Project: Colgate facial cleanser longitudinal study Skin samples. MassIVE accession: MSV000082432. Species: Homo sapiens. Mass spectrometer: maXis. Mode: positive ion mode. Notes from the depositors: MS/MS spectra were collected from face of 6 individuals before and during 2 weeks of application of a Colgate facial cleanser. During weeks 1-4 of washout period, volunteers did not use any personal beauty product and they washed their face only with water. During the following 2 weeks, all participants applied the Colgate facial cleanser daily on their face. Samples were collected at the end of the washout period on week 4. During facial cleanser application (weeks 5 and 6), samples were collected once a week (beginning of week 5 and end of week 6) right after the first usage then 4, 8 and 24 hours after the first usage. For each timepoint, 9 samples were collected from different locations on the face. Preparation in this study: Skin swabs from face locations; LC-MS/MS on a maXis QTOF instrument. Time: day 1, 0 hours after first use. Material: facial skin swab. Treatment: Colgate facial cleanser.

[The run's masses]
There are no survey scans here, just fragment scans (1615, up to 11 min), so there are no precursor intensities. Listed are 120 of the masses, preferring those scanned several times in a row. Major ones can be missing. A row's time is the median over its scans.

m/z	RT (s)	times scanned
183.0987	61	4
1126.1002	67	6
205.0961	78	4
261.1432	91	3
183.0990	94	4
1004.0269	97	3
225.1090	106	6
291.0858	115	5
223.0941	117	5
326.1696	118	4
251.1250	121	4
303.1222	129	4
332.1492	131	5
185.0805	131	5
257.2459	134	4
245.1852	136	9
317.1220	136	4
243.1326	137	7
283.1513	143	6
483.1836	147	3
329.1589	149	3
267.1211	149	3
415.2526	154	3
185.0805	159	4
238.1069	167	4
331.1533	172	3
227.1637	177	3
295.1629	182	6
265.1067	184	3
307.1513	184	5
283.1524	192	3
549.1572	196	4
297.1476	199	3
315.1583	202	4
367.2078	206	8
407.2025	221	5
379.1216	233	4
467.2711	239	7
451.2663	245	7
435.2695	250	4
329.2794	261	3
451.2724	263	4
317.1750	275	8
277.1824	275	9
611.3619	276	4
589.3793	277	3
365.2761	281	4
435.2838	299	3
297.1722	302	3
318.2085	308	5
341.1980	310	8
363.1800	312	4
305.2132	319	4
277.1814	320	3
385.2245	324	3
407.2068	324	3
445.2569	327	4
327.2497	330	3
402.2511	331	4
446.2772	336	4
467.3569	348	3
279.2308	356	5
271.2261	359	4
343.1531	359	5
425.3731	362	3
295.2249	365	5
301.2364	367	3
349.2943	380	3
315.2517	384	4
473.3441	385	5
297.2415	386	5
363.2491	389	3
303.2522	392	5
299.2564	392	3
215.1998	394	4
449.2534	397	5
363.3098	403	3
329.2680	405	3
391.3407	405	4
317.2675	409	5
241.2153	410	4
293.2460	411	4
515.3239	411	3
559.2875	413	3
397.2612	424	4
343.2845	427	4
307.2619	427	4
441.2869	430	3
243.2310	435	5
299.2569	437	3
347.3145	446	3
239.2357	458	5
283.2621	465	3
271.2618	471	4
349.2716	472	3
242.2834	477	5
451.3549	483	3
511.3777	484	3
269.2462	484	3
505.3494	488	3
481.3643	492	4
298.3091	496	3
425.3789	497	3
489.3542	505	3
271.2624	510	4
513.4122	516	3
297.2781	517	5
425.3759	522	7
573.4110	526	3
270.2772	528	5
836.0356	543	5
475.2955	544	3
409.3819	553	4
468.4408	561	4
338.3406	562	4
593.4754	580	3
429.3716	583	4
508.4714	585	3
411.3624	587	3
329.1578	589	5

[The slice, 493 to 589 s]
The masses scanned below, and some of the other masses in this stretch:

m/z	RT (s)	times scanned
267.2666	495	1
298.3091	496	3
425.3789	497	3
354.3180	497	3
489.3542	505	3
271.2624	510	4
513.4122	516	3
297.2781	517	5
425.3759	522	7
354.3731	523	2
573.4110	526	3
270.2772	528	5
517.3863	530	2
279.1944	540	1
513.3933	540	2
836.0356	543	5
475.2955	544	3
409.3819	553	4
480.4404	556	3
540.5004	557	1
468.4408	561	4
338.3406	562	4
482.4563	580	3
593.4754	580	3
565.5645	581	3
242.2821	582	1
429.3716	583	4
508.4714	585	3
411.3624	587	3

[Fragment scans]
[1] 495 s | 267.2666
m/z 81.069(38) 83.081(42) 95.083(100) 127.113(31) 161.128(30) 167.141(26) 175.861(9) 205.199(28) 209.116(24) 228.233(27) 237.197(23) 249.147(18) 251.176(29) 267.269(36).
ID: Composition C18H35O+; not identified further. A better scan would help confirm this.

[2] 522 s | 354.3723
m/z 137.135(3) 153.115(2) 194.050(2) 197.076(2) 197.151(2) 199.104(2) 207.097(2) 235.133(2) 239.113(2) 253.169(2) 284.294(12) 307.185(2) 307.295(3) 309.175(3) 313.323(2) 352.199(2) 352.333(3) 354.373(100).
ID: Best ion formula, uncertain: C23H48NO+.

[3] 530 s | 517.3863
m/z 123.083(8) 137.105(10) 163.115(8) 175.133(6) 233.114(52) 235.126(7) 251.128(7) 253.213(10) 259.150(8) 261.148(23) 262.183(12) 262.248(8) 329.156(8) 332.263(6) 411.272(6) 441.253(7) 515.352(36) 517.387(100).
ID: Composition C30H54NaO5+; not identified further. A better scan would help confirm this.

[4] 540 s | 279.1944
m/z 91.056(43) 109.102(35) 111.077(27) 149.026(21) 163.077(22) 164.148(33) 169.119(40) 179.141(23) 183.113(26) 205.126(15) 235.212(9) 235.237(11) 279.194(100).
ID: Composition C17H27O3+; not identified further. A better scan would help confirm this.

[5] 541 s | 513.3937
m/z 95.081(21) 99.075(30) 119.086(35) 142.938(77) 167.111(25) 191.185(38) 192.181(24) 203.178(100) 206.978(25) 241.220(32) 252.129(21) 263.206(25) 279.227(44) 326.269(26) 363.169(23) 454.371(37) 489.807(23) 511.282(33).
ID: Composition C33H53O4+; not identified further. A better scan would help confirm this. Much of the strong signal is not assigned to this ion.

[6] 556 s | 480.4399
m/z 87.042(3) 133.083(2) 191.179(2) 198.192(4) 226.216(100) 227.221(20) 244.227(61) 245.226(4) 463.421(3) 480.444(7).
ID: Composition C30H58NO3+; not identified further. Estimated probability 0.98.
Peaks:
  m/z 226.216 C14H28NO+
  m/z 244.227 C14H30NO2+
  m/z 245.226 C18H29+
  m/z 480.444 precursor

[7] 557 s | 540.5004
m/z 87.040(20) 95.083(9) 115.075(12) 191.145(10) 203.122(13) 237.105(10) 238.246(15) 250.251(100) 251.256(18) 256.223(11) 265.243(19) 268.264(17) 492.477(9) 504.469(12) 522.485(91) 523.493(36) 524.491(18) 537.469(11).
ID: Composition C33H66NO4+; not identified further. Estimated probability 0.94.
Peaks:
  m/z 115.075 C6H11O2+
  m/z 250.251 C17H32N+
  m/z 268.264 C17H34NO+
  m/z 492.477 C32H62NO2+ (loss of CH4O2)
  m/z 522.485 C33H64NO3+ (loss of H2O)

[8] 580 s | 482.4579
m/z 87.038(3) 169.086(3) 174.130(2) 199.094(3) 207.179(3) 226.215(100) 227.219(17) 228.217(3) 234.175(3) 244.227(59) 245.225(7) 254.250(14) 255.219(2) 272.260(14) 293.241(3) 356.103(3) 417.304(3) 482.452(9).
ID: Likely formula C30H59NO3 ([M+H]+, ion C30H60NO3+). Estimated probability 0.98. Class: Fatty Acyls.
Peaks:
  m/z 226.215 C14H28NO+
  m/z 244.227 C14H30NO2+
  m/z 245.225 C18H29+
  m/z 272.260 C16H34NO2+
  m/z 482.452 precursor
Chance of each structure for C30H59NO3 [M+H]+:
  CCCCCCCCCCCCCCCC(=O)OCCNC(=O)CCCCCCCCCCC (in silico) (16%)
  none of these (84%)

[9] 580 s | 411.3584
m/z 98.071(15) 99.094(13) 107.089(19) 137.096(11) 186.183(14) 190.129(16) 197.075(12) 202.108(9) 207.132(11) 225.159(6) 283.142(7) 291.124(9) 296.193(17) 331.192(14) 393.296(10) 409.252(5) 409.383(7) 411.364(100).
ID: Best ion formula, uncertain: C29H47O+. A better scan would help confirm this.

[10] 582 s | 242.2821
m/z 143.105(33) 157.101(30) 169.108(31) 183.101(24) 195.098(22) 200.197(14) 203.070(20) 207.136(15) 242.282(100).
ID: Composition C16H36N+; not identified further. A better scan would help confirm this. Much of the strong signal is not assigned to this ion.

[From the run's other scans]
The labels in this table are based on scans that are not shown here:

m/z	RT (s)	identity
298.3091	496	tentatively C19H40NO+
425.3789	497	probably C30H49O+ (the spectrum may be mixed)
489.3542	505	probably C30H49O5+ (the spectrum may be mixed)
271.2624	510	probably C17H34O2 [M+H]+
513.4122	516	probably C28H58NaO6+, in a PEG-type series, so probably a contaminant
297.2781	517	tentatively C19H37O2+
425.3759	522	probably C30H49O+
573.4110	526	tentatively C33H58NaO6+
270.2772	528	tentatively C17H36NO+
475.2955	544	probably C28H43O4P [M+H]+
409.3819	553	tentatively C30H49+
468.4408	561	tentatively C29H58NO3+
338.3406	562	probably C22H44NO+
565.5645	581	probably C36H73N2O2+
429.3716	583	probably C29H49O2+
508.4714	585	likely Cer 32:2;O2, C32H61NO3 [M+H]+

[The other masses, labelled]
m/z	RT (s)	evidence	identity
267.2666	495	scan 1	probably C18H35O+
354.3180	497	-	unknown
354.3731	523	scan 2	tentatively C23H48NO+
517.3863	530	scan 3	probably C30H54NaO5+
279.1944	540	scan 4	probably C17H27O3+
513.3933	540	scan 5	probably C33H53O4+ (the spectrum may be mixed)
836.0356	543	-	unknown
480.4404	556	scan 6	C30H58NO3+
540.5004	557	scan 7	C33H66NO4+
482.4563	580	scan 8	probably C30H59NO3 [M+H]+
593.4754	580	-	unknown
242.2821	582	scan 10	probably C16H36N+ (the spectrum may be mixed)
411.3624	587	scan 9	tentatively C29H47O+